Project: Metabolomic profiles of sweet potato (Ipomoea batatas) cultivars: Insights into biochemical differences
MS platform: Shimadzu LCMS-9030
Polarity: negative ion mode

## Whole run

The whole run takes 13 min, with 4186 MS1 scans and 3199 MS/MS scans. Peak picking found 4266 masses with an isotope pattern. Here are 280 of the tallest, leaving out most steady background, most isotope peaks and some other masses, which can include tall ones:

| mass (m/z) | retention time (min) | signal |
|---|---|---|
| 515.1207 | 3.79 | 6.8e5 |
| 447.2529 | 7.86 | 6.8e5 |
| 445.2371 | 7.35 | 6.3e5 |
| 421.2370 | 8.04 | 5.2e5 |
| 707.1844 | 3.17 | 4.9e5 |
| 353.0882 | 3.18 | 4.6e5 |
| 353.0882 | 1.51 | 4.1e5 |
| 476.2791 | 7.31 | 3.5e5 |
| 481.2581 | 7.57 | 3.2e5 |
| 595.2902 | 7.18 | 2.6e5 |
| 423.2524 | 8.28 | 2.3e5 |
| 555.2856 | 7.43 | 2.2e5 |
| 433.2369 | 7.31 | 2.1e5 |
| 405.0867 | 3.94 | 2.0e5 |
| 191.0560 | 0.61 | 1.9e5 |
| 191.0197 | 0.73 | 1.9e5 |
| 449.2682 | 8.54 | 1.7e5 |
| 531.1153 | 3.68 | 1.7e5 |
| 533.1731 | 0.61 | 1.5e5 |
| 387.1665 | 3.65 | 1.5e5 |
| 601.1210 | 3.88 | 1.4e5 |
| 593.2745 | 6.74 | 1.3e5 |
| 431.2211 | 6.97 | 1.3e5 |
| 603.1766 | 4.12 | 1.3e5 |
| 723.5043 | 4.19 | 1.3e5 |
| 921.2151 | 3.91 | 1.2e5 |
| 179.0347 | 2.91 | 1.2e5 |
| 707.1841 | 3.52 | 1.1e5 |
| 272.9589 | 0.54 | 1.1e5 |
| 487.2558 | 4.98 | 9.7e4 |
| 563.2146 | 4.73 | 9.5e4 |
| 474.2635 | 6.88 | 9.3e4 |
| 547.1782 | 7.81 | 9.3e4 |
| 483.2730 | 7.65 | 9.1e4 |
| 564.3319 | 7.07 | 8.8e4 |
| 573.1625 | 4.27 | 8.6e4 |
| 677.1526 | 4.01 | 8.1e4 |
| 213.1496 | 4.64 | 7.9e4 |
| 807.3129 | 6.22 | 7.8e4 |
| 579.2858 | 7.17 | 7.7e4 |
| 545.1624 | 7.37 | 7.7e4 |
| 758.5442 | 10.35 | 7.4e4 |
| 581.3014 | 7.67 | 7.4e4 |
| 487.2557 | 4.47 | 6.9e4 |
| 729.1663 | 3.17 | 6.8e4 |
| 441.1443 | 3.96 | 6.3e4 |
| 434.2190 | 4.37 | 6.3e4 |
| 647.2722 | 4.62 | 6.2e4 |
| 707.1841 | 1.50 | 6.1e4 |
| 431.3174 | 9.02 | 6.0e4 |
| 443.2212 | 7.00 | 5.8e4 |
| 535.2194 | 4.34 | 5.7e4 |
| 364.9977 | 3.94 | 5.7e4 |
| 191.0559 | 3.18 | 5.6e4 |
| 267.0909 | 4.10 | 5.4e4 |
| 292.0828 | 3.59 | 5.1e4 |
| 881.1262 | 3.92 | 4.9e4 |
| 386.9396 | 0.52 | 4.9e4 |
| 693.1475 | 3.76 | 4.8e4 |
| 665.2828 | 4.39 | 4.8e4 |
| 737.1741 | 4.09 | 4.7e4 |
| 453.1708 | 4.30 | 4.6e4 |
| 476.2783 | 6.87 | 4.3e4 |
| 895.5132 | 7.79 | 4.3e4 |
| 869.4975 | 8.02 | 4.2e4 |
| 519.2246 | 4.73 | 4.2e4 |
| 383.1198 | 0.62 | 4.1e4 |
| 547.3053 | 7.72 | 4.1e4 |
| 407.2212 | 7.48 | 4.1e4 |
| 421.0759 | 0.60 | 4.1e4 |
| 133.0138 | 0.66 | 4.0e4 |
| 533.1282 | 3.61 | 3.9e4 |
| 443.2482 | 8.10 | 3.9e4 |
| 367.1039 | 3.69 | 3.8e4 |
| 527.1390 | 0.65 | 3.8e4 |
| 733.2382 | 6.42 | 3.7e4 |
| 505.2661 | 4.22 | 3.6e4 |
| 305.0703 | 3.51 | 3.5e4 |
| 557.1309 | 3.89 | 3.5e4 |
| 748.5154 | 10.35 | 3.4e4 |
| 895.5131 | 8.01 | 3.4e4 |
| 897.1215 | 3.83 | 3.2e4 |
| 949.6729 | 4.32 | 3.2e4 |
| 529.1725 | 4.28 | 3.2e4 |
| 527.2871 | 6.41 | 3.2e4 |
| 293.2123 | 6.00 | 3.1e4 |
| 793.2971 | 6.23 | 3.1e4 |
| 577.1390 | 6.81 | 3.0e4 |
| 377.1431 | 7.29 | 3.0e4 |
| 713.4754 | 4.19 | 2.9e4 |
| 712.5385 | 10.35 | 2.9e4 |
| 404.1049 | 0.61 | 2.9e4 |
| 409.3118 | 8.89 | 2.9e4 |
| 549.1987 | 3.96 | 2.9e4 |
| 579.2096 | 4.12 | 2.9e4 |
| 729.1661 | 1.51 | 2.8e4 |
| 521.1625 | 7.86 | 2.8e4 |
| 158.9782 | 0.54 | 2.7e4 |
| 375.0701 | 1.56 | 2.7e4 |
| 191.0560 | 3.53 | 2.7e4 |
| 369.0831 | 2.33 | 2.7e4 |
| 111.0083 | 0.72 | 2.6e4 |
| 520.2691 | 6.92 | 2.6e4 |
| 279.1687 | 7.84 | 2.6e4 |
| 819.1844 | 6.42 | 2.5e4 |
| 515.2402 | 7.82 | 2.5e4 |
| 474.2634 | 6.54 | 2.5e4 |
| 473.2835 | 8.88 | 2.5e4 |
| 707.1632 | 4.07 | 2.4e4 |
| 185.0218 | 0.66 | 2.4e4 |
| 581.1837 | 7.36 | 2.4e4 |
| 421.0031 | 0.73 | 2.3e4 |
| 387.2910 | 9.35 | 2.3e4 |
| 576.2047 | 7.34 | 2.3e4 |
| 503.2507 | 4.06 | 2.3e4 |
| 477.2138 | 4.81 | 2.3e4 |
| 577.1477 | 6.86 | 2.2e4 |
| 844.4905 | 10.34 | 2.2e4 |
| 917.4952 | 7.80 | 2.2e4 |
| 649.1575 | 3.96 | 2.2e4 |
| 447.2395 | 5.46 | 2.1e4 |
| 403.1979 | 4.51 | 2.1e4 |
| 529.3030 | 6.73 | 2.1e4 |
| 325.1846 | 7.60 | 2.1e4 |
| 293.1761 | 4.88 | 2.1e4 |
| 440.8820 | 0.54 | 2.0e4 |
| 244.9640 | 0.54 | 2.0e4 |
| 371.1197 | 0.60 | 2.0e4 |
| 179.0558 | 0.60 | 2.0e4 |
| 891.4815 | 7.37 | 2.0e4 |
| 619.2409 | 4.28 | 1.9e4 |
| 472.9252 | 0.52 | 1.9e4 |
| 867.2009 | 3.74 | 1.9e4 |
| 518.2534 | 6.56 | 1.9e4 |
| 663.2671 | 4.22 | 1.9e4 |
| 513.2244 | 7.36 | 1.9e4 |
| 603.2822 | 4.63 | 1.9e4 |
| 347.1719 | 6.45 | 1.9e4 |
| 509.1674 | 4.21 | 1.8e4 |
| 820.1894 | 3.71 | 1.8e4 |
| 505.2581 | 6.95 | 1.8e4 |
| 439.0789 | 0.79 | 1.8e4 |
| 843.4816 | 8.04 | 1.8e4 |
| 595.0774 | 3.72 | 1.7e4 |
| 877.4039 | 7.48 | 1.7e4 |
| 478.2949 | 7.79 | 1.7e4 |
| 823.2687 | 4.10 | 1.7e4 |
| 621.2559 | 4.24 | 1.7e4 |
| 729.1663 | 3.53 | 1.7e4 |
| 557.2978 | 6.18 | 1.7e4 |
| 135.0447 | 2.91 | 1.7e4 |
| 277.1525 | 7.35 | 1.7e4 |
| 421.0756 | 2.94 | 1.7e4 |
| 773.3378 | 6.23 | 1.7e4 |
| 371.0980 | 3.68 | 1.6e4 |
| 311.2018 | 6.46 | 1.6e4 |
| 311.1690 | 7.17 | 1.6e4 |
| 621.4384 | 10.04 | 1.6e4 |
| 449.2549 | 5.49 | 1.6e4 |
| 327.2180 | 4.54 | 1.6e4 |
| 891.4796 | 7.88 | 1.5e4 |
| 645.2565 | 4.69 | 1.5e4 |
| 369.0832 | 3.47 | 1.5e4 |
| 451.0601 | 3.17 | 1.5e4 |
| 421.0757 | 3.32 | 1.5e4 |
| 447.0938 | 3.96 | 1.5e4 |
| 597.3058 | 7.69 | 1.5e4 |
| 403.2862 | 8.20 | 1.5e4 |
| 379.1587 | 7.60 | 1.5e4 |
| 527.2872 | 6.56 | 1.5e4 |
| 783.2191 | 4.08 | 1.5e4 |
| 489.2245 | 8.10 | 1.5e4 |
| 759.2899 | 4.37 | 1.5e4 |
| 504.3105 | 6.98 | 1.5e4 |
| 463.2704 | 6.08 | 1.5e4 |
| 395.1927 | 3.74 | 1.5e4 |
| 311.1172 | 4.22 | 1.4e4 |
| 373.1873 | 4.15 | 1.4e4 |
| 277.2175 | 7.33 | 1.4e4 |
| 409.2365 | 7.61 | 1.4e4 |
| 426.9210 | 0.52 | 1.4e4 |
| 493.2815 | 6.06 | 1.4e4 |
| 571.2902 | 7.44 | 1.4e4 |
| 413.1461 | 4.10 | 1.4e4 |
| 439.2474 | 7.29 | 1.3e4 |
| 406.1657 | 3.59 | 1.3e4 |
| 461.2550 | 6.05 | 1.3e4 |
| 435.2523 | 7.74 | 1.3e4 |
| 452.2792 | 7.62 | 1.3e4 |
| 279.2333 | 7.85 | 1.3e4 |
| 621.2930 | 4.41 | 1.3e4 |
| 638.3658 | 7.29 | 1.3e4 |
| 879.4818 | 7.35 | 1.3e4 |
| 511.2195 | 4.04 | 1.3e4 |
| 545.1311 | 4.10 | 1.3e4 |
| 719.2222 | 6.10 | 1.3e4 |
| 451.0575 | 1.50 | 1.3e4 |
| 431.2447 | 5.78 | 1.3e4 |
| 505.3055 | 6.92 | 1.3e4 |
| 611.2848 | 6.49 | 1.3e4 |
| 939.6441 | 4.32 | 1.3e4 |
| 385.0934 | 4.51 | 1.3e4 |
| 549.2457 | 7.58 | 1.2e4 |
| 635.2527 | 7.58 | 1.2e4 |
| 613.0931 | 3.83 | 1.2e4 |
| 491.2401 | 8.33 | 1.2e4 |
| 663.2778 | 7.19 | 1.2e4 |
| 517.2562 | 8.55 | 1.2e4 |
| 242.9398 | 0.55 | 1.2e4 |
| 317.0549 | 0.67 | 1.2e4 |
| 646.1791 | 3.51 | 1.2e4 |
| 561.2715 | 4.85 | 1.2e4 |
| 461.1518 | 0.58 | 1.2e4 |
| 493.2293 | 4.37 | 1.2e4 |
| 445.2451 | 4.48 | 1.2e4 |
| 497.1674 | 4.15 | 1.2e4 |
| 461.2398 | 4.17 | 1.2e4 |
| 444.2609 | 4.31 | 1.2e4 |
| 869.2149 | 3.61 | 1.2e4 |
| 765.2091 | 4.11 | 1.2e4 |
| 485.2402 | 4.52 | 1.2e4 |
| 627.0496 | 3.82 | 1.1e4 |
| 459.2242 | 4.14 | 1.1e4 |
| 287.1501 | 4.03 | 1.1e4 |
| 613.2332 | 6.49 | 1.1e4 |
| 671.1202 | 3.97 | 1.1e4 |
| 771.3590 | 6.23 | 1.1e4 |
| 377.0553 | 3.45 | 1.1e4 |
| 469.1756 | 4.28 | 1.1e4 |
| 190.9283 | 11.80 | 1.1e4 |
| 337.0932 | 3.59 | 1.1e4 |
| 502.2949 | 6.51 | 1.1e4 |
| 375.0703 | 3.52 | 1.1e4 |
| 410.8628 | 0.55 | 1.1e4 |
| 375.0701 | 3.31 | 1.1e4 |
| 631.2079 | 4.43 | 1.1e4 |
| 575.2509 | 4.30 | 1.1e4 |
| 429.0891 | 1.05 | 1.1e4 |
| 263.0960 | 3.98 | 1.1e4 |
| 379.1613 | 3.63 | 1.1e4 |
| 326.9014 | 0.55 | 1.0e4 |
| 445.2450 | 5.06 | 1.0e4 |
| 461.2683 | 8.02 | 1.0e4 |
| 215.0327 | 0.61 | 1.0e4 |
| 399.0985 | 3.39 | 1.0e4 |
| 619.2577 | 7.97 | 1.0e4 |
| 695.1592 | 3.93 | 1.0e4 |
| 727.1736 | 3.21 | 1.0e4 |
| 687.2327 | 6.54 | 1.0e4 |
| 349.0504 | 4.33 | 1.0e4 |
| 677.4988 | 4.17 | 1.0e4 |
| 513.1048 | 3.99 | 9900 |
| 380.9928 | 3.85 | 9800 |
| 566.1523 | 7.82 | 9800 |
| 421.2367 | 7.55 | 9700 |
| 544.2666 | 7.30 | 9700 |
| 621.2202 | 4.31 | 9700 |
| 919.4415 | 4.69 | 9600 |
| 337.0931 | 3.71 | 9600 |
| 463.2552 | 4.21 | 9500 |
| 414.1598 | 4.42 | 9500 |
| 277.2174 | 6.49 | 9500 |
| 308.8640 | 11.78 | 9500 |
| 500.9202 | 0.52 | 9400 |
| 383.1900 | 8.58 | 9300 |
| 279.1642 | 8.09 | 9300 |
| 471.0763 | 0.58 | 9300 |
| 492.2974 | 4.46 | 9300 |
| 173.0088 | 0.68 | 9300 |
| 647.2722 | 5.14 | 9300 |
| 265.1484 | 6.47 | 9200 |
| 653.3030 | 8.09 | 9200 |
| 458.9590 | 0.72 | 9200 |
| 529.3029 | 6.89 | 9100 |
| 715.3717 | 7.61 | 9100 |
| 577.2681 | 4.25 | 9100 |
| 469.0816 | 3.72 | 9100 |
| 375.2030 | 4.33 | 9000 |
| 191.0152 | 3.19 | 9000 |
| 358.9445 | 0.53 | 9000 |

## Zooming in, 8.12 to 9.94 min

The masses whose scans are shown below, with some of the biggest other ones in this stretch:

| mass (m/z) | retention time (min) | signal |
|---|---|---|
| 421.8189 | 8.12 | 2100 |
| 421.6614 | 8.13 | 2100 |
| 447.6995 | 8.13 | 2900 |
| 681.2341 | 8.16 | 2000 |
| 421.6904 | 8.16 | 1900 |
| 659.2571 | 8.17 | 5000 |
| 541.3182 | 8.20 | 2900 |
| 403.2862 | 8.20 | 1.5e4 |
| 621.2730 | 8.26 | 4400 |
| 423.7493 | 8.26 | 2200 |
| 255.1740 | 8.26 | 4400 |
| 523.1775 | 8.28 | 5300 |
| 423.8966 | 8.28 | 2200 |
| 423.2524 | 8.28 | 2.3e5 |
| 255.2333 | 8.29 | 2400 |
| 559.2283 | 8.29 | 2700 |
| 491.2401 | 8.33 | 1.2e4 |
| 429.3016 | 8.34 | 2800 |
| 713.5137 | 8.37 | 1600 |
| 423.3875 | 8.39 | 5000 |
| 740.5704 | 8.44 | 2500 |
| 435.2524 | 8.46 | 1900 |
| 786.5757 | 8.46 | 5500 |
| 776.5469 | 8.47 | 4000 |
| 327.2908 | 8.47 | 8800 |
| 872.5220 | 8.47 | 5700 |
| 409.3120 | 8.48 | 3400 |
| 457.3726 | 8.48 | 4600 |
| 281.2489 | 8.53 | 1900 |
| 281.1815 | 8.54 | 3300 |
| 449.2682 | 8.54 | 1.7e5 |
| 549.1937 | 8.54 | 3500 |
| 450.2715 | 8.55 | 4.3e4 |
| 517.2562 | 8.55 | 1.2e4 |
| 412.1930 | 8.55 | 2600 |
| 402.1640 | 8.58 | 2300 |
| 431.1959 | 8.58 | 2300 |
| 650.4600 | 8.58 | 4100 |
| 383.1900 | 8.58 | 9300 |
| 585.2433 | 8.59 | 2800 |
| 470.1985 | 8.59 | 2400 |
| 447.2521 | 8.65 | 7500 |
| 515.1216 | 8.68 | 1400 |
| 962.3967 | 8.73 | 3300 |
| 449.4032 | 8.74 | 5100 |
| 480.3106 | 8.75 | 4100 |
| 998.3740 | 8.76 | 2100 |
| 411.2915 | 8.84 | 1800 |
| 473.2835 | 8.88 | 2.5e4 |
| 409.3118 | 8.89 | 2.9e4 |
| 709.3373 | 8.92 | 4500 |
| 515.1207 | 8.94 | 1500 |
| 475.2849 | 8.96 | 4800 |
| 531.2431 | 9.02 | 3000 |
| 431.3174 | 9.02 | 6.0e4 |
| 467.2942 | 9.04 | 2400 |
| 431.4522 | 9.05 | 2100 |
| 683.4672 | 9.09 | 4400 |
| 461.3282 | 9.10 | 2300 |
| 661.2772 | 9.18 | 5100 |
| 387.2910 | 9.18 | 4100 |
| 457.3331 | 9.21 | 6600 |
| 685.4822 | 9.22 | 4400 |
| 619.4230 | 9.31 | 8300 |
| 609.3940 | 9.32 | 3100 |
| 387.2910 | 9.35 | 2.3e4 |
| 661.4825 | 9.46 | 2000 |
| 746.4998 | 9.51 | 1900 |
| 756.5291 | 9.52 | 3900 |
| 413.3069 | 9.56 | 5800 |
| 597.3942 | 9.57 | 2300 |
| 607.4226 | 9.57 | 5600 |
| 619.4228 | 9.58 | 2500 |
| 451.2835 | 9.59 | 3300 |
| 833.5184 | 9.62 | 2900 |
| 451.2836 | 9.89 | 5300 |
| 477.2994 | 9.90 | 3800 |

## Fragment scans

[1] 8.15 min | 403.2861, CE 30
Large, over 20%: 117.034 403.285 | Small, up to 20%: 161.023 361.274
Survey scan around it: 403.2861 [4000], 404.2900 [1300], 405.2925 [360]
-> C25H39O4-; most likely C25H40O4 as [M-H]-. No structure assigned. Estimated probability 0.99.
Peak assignments: 117.034: C8H5O-; 361.274: C23H37O3- loss of C2H2O; 403.285: C25H39O4- precursor
Candidates for C25H40O4 [M-H]-, with the chance of each: bis(2-ethylhexyl) 2-phenylpropanedioate, CCCCC(CC)COC(=O)C(C(=O)OCC(CC)CCCC)c1ccccc1: 0.12; hexadecyl 3-(3,5-dihydroxyphenyl)prop-2-enoate, CCCCCCCCCCCCCCCCOC(=O)C=Cc1cc(O)cc(O)c1: 0.10; something else: 0.78

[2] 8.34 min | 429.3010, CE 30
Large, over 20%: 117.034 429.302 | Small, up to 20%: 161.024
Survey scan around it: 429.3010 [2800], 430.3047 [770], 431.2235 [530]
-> Best ion formula, uncertain: C27H41O4-. Estimated probability 0.54.
Peak assignments: 117.034: C8H5O-; 161.024: C9H5O3-; 429.302: C27H41O4- precursor

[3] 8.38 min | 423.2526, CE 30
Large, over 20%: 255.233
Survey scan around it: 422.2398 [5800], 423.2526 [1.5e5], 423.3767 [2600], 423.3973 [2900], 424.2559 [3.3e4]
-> C20H40O7P-; most likely C20H41O7P as [M-H]-. No structure assigned. Estimated probability 0.97.
Peak assignments: 255.233: C16H31O2- loss of C4H9O5P
Candidates for C20H41O7P [M-H]-, with the chance of each: CCCCCCCCCCCCCCCC(=O)OCC(O)COP(=O)(O)OC: 0.46; CCCCCCCCCCCCCCCC(=O)OC(CO)COP(=O)(O)OC (in silico): 0.04; something else: 0.50

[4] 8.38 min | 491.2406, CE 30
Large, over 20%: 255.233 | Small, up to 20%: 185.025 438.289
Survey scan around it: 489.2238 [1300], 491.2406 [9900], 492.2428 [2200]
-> Appears at about the same time as scan 3, and together they fit one molecule, C20H41O7P, as [M-H]- there and [M-H+HCOONa]- here. So this ion is probably C21H41NaO9P-.
Peak assignments: 255.233: C16H31O2-

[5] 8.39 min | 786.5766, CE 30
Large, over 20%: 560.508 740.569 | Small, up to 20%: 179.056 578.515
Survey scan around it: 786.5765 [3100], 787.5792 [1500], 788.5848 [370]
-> Composition C43H80NO11-; not identified further. Estimated probability 1.00. Likely class: Sphingolipids.
Peak assignments: 179.056: C6H11O6-; 578.515: C36H68NO4-; 740.569: C42H78NO9- loss of CH2O2

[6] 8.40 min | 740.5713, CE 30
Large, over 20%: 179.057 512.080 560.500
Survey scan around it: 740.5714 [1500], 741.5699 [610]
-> Elutes with scan 5, and together they fit one molecule, C42H79NO9, as [M+HCOO]- there and [M-H]- here. Lipid HexCer 36:2;O3 (C42H79NO9, [M-H]-); chains and positions are not fixed. This scan alone may not settle the call. Estimated probability 0.91.

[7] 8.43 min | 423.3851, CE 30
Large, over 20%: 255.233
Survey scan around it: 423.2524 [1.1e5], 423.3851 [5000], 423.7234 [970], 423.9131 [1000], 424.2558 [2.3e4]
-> Tentative formulas, best first: C27H51O3-, score 0.80. Top candidate: [M-H]- of C27H52O3. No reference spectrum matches. The spectrum may be mixed.

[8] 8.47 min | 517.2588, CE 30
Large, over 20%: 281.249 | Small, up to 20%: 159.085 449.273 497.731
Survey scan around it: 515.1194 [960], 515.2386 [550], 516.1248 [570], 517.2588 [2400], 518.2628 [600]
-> C23H43NaO9P-; most likely C22H43O7P as [M-H+HCOONa]-. No structure assigned. Estimated probability 0.88. Likely class: Glycerophospholipids. Another ion of the same compound would help confirm this.
Peak assignments: 281.249: C18H33O2-

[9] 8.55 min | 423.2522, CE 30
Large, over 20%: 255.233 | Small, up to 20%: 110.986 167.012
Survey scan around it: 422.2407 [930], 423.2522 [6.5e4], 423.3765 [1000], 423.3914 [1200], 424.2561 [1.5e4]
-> [M-H]- of C20H41O7P; a weak lead is CCCCCCCCCCCCCCCC(=O)OCC(O)COP(=O)(O)OC or something close to it. Estimated probability 0.55. Likely class: Glycerophospholipids.
Peak assignments: 167.012: C4H8O5P-; 255.233: C16H31O2- loss of C4H9O5P

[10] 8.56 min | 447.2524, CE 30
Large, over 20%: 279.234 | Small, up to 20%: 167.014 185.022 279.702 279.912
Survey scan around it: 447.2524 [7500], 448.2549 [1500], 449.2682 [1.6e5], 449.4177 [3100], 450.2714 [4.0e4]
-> [M-H]- of C22H41O7P; a weak lead is CCCCCC=CCC=CCCCCCCCC(=O)OCC(O)COP(=O)(O)OC or something close to it. Estimated probability 0.56.
Peak assignments: 185.022: C4H10O6P-; 279.234: C18H31O2- loss of C4H9O5P

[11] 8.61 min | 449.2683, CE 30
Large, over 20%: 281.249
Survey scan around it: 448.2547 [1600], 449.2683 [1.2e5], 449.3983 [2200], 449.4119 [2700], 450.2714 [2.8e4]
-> Comes out with scan 8, and the two masses fit one molecule, C22H43O7P, as [M-H+HCOONa]- there and [M-H]- here. That would make the ion C22H42O7P-.
Peak assignments: 281.249: C18H33O2- loss of C4H9O5P
Candidates for C22H43O7P [M-H]-, with the chance of each: CCCCCCCCC=CCCCCCCCC(=O)OCC(O)COP(=O)(O)OC: 0.47; CCCCCCCCC=CCCCCCCCC(=O)OC(CO)COP(=O)(O)OC: 0.17; (2-methoxy-3-phosphonooxypropyl) (Z)-octadec-9-enoate, CCCCCCCCC=CCCCCCCCC(=O)OCC(COP(=O)(O)O)OC: 0.04; something else: 0.32

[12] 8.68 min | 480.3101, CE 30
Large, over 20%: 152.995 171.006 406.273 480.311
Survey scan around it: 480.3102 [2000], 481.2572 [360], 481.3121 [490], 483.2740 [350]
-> Composition C23H47NO7P-; not identified further. Estimated probability 0.99. Likely class: Glycerophospholipids.
Peak assignments: 152.995: C3H6O5P-; 171.006: C3H8O6P-; 406.273: C20H41NO5P- loss of C3H6O2; 480.311: C23H47NO7P- precursor

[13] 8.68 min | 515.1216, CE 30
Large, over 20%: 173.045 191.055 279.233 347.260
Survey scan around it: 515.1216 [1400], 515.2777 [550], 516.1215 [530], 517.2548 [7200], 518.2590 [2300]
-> Composition C25H23O12-; not identified further. Some main peaks are unassigned, so the spectrum may be mixed.

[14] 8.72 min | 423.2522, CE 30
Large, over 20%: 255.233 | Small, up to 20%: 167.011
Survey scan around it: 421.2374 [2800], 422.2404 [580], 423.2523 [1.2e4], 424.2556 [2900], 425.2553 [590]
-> [M-H]- of C20H41O7P; a weak lead is CCCCCCCCCCCCCCCC(=O)OCC(O)COP(=O)(O)OC or something close to it. Estimated probability 0.55. Likely class: Glycerophospholipids.
Peak assignments: 167.011: C4H8O5P-; 255.233: C16H31O2- loss of C4H9O5P

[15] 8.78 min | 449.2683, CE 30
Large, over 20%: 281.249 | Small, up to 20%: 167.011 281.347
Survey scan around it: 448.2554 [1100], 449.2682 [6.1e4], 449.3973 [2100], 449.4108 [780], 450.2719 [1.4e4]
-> This mass peaks at the same time as that of scan 8, and together they fit one molecule, C22H43O7P, as [M-H+HCOONa]- there and [M-H]- here. So this ion is probably C22H42O7P-.
Peak assignments: 167.011: C4H8O5P-; 281.249: C18H33O2- loss of C4H9O5P
Candidates for C22H43O7P [M-H]-, with the chance of each: CCCCCCCCC=CCCCCCCCC(=O)OCC(O)COP(=O)(O)OC: 0.47; CCCCCCCCC=CCCCCCCCC(=O)OC(CO)COP(=O)(O)OC: 0.17; (2-methoxy-3-phosphonooxypropyl) (Z)-octadec-9-enoate, CCCCCCCCC=CCCCCCCCC(=O)OCC(COP(=O)(O)O)OC: 0.04; something else: 0.32

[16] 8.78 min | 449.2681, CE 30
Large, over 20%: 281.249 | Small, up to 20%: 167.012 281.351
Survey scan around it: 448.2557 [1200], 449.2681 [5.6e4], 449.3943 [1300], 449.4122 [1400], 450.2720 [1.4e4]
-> This mass peaks at the same time as that of scan 8, and the two masses fit one molecule, C22H43O7P, as [M-H+HCOONa]- there and [M-H]- here. So this ion is probably C22H42O7P-.
Peak assignments: 167.012: C4H8O5P-; 281.249: C18H33O2- loss of C4H9O5P
Candidates for C22H43O7P [M-H]-, with the chance of each: CCCCCCCCC=CCCCCCCCC(=O)OCC(O)COP(=O)(O)OC: 0.47; CCCCCCCCC=CCCCCCCCC(=O)OC(CO)COP(=O)(O)OC: 0.17; (2-methoxy-3-phosphonooxypropyl) (Z)-octadec-9-enoate, CCCCCCCCC=CCCCCCCCC(=O)OCC(COP(=O)(O)O)OC: 0.04; something else: 0.32

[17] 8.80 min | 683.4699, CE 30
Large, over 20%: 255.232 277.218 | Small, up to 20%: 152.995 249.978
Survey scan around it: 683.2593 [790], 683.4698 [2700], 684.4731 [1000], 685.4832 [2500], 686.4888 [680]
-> C38H68O8P-; most likely C38H69O8P as [M-H]-. No structure assigned. Estimated probability 0.97. Likely class: Glycerophospholipids.
Peak assignments: 152.995: C3H6O5P-; 255.232: C16H31O2-; 277.218: C18H29O2-
Candidates for C38H69O8P [M-H]-, with the chance of each: CCCCCC=CCC=CCC=CCCCCC(=O)OC(COC(=O)CCCCCCCCCCCCCCC)COP(=O)(O)OC (in silico): 0.10; CCC=CCC=CCC=CCCCCCCCC(=O)OCC(COP(=O)(O)OC)OC(=O)CCCCCCCCCCCCCCC (in silico): 0.07; something else: 0.83

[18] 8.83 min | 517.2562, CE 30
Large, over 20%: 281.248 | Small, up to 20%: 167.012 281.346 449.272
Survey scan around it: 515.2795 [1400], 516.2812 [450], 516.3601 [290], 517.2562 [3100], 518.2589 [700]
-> C23H43NaO9P-; most likely C22H43O7P as [M-H+HCOONa]-. No structure assigned. Estimated probability 0.84. Likely class: Glycerophospholipids. Another ion of the same compound would help confirm this.
Peak assignments: 281.248: C18H33O2-

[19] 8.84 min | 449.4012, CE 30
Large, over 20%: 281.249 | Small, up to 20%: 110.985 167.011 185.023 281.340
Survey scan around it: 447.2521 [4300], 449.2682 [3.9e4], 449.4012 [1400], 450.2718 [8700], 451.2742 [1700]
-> Tentative formulas, best first: C29H53O3-, score 0.69. Top candidate: [M-H]- of C29H54O3. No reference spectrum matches. The spectrum may be mixed.

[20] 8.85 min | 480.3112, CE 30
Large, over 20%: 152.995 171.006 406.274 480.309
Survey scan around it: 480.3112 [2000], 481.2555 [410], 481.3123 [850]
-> Composition C23H47NO7P-; not identified further. Estimated probability 0.99. Likely class: Glycerophospholipids.
Peak assignments: 152.995: C3H6O5P-; 171.006: C3H8O6P-; 406.274: C20H41NO5P- loss of C3H6O2; 480.309: C23H47NO7P- precursor

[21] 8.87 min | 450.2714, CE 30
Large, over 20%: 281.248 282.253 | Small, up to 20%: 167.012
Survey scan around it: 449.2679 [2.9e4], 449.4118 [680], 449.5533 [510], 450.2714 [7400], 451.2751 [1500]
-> Composition C22H42O7P-; not identified further. The selected precursor is its M+1 isotope peak.

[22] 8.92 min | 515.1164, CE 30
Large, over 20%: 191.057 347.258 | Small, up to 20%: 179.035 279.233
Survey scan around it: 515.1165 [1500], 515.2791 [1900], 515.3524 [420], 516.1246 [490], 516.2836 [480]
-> Composition C25H23O12-; not identified further. Some main peaks are unassigned, so the spectrum may be mixed. The spectrum may be mixed.

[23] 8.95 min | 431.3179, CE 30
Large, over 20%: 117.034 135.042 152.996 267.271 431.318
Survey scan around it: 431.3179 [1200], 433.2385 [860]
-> Composition C27H43O4-; not identified further. This scan alone may not settle the call.

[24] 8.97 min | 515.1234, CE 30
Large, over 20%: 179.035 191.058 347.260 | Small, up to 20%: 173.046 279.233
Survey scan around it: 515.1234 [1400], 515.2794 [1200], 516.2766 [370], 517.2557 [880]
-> Composition C25H23O12-; not identified further. Some main peaks are unassigned, so the spectrum may be mixed.

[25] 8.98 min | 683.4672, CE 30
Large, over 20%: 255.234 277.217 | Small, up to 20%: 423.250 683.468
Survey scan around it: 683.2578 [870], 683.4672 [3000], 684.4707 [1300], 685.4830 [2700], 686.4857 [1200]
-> C38H68O8P-; most likely C38H69O8P as [M-H]-. No structure assigned. Estimated probability 0.98. Likely class: Glycerophospholipids.
Peak assignments: 277.217: C18H29O2-; 423.250: C20H40O7P-; 683.468: C38H68O8P- precursor
Candidates for C38H69O8P [M-H]-, with the chance of each: CCCCCC=CCC=CCC=CCCCCC(=O)OC(COC(=O)CCCCCCCCCCCCCCC)COP(=O)(O)OC (in silico): 0.10; CCC=CCC=CCC=CCCCCCCCC(=O)OCC(COP(=O)(O)OC)OC(=O)CCCCCCCCCCCCCCC (in silico): 0.07; something else: 0.83

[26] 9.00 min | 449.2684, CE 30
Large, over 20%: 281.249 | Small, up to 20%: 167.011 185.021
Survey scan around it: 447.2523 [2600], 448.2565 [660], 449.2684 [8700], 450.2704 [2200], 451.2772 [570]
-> This mass peaks at the same time as that of scan 8, and together they fit one molecule, C22H43O7P, as [M-H+HCOONa]- there and [M-H]- here. That would make the ion C22H42O7P-.
Peak assignments: 167.011: C4H8O5P-; 185.021: C4H10O6P-; 281.249: C18H33O2- loss of C4H9O5P
Candidates for C22H43O7P [M-H]-, with the chance of each: CCCCCCCCC=CCCCCCCCC(=O)OCC(O)COP(=O)(O)OC: 0.47; CCCCCCCCC=CCCCCCCCC(=O)OC(CO)COP(=O)(O)OC: 0.17; (2-methoxy-3-phosphonooxypropyl) (Z)-octadec-9-enoate, CCCCCCCCC=CCCCCCCCC(=O)OCC(COP(=O)(O)O)OC: 0.04; something else: 0.32

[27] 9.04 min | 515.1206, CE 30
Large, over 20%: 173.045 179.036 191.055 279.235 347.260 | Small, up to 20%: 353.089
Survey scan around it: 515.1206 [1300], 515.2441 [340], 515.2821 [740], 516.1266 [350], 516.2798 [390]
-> Composition C25H23O12-; not identified further. Some main peaks are unassigned, so the spectrum may be mixed.

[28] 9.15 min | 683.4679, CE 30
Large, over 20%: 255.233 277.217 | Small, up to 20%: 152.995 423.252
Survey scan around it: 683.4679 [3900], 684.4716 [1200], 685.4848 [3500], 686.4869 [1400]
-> C38H68O8P-; most likely C38H69O8P as [M-H]-. No structure assigned. Estimated probability 0.98. Likely class: Glycerophospholipids.
Peak assignments: 152.995: C3H6O5P-; 255.233: C16H31O2-; 277.217: C18H29O2-; 423.252: C20H40O7P-
Candidates for C38H69O8P [M-H]-, with the chance of each: CCCCCC=CCC=CCC=CCCCCC(=O)OC(COC(=O)CCCCCCCCCCCCCCC)COP(=O)(O)OC (in silico): 0.10; CCC=CCC=CCC=CCCCCCCCC(=O)OCC(COP(=O)(O)OC)OC(=O)CCCCCCCCCCCCCCC (in silico): 0.07; something else: 0.83

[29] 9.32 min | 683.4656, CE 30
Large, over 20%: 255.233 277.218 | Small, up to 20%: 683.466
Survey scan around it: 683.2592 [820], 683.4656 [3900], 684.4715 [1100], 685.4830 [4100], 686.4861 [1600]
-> C38H68O8P-; most likely C38H69O8P as [M-H]-. No structure assigned. Estimated probability 0.98. Likely class: Glycerophospholipids.
Peak assignments: 255.233: C16H31O2-; 277.218: C18H29O2-; 683.466: C38H68O8P- precursor
Candidates for C38H69O8P [M-H]-, with the chance of each: CCC=CCC=CCC=CCCCCCCCC(=O)OC(COC(=O)CCCCCCCCCCCCCCC)COP(=O)(O)OC: 0.28; CCC=CCC=CCC=CCCCCCCCC(=O)OCC(COP(=O)(O)OC)OC(=O)CCCCCCCCCCCCCCC (in silico): 0.04; something else: 0.68

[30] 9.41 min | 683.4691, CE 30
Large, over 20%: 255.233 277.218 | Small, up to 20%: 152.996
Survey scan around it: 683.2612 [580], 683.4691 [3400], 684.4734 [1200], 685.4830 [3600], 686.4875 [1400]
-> C38H68O8P-; most likely C38H69O8P as [M-H]-. No structure assigned. Estimated probability 0.71.
Peak assignments: 152.996: C3H6O5P-; 255.233: C16H31O2-; 277.218: C18H29O2-
Candidates for C38H69O8P [M-H]-, with the chance of each: CCC=CCC=CCC=CCCCCCCCC(=O)OC(COC(=O)CCCCCCCCCCCCCCC)COP(=O)(O)OC: 0.14; something else: 0.86

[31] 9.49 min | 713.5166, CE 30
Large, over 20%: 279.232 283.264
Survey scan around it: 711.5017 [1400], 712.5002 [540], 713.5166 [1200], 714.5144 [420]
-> Lipid PA 37:2 (C40H75O8P, [M-H]-); chains and positions are not fixed. Estimated probability 0.98.
Peak assignments: 279.232: C18H31O2-; 283.264: C18H35O2-

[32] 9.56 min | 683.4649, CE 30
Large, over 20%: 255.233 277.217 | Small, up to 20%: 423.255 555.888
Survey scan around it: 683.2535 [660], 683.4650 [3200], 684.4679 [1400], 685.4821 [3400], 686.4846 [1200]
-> C38H68O8P-; most likely C38H69O8P as [M-H]-. No structure assigned. Estimated probability 0.98. Likely class: Glycerophospholipids.
Peak assignments: 255.233: C16H31O2-; 277.217: C18H29O2-
Candidates for C38H69O8P [M-H]-, with the chance of each: CCCCCC=CCC=CCC=CCCCCC(=O)OC(COC(=O)CCCCCCCCCCCCCCC)COP(=O)(O)OC (in silico): 0.10; CCC=CCC=CCC=CCCCCCCCC(=O)OCC(COP(=O)(O)OC)OC(=O)CCCCCCCCCCCCCCC (in silico): 0.07; something else: 0.83

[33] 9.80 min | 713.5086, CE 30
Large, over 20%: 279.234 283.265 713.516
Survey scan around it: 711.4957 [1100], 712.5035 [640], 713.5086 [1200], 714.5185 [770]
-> Lipid PA 37:2 (C40H75O8P, [M-H]-); chains and positions are not fixed. Estimated probability 0.98.
Peak assignments: 279.234: C18H31O2-; 283.265: C18H35O2-; 713.516: C40H74O8P- precursor

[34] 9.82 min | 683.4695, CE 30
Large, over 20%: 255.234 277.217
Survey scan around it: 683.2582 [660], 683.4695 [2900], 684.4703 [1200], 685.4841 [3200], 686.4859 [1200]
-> C38H68O8P-; most likely C38H69O8P as [M-H]-. No structure assigned. Estimated probability 0.98.
Peak assignments: 255.234: C16H31O2-; 277.217: C18H29O2-
Candidates for C38H69O8P [M-H]-, with the chance of each: CCCCCC=CCC=CCC=CCCCCC(=O)OC(COC(=O)CCCCCCCCCCCCCCC)COP(=O)(O)OC (in silico): 0.10; CCC=CCC=CCC=CCCCCCCCC(=O)OCC(COP(=O)(O)OC)OC(=O)CCCCCCCCCCCCCCC (in silico): 0.07; something else: 0.83

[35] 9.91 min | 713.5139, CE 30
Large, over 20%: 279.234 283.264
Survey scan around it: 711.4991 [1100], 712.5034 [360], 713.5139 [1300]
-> Lipid PA 37:2 (C40H75O8P, [M-H]-); chains and positions are not fixed. Estimated probability 0.98.
Peak assignments: 279.234: C18H31O2-; 283.264: C18H35O2-

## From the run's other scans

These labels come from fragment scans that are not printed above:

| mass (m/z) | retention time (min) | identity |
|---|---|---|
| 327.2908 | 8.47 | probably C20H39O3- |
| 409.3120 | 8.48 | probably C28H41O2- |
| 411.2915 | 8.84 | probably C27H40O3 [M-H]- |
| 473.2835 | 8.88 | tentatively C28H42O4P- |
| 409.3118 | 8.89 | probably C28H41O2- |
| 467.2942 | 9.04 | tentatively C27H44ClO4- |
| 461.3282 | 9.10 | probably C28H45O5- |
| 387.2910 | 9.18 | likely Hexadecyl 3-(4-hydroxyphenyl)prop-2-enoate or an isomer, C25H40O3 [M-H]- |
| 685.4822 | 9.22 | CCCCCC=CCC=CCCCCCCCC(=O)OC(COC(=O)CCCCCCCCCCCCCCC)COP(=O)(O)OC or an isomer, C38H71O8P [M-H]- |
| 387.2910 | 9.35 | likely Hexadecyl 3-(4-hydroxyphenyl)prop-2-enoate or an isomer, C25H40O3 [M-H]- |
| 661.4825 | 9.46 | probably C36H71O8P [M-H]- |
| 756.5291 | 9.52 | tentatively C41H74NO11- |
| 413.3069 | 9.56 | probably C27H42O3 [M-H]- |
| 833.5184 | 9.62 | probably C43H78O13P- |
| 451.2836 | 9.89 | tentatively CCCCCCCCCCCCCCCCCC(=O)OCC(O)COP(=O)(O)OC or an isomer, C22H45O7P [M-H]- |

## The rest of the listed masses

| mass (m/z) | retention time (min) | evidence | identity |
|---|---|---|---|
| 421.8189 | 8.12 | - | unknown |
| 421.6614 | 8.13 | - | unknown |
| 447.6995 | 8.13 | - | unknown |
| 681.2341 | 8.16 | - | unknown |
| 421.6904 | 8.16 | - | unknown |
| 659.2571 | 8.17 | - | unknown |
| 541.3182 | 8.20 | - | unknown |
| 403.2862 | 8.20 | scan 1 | probably C25H40O4 [M-H]- |
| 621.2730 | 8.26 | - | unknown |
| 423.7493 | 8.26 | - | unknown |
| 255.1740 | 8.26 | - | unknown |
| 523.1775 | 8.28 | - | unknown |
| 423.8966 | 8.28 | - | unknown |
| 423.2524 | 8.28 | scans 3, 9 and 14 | tentatively CCCCCCCCCCCCCCCC(=O)OCC(O)COP(=O)(O)OC or an isomer, C20H41O7P [M-H]- |
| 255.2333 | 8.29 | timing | probably an in-source fragment of the molecule that gives 423.2524 (tentatively CCCCCCCCCCCCCCCC(=O)OCC(O)COP(=O)(O)OC or an isomer) |
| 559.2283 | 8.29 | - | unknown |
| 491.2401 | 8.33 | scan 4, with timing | probably [M-H+HCOONa]- of the molecule that gives 423.2524 (tentatively CCCCCCCCCCCCCCCC(=O)OCC(O)COP(=O)(O)OC or an isomer) |
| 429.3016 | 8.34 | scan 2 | tentatively C27H41O4- |
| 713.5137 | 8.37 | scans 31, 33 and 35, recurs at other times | PA 37:2, C40H75O8P [M-H]- (perhaps background, or a peak's tail) |
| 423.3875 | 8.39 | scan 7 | unknown |
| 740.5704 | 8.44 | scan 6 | likely HexCer 36:2;O3, C42H79NO9 [M-H]- |
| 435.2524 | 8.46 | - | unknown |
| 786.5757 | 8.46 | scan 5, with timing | probably [M+HCOO]- of the molecule that gives 740.5704 (likely HexCer 36:2;O3) |
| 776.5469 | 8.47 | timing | probably [M+Cl]- of the molecule that gives 740.5704 (likely HexCer 36:2;O3) |
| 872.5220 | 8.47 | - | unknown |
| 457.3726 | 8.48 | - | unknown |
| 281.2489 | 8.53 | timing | probably an in-source fragment of the molecule that gives 449.2682 (C22H43O7P) |
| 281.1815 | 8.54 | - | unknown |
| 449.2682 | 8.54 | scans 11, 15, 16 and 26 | probably C22H43O7P [M-H]- |
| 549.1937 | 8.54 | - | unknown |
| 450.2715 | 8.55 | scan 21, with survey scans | probably an isotope peak of 449.2682 |
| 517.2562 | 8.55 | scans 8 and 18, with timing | probably [M-H+HCOONa]- of the molecule that gives 449.2682 (C22H43O7P) |
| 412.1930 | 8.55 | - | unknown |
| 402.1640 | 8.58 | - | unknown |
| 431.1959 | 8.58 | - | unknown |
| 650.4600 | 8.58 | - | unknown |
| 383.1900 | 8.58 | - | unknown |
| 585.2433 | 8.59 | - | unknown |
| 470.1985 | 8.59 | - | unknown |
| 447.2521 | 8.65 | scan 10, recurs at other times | tentatively CCCCCC=CCC=CCCCCCCCC(=O)OCC(O)COP(=O)(O)OC or an isomer, C22H41O7P [M-H]- (perhaps background, or a peak's tail) |
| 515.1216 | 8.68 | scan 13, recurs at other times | probably C25H23O12- (the spectrum may be mixed) (perhaps background, or a peak's tail) |
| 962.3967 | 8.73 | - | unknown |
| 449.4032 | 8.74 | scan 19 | unknown |
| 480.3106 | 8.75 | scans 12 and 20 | C23H47NO7P- |
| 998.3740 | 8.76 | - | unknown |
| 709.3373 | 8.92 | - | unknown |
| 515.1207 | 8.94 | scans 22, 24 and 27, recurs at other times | probably C25H23O12- (the spectrum may be mixed) (perhaps background, or a peak's tail) |
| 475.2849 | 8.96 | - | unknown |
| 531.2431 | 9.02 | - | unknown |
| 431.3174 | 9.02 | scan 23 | probably C27H43O4- |
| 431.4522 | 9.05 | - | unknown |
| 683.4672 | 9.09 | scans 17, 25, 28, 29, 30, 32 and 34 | probably C38H69O8P [M-H]- |
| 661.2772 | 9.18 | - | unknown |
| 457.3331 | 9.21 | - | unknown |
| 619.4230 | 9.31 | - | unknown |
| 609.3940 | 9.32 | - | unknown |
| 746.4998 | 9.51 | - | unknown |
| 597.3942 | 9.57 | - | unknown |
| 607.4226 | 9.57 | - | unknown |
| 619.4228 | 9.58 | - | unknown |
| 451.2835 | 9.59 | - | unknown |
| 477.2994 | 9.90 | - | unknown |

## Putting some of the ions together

- At 8.28 min, 3 masses probably come from one molecule, tentatively CCCCCCCCCCCCCCCC(=O)OCC(O)COP(=O)(O)OC or an isomer (C20H41O7P): 423.2524 [M-H]-, 491.2401 [M-H+HCOONa]- and 255.2333 fragment.
- At 8.44 min, 3 masses probably come from one molecule, likely HexCer 36:2;O3 (C42H79NO9): 740.5704 [M-H]-, 786.5757 [M+HCOO]- and 776.5469 [M+Cl]-.
- At 8.54 min, 3 masses probably come from one molecule, C22H43O7P: 449.2682 [M-H]-, 517.2562 [M-H+HCOONa]- and 281.2489 fragment.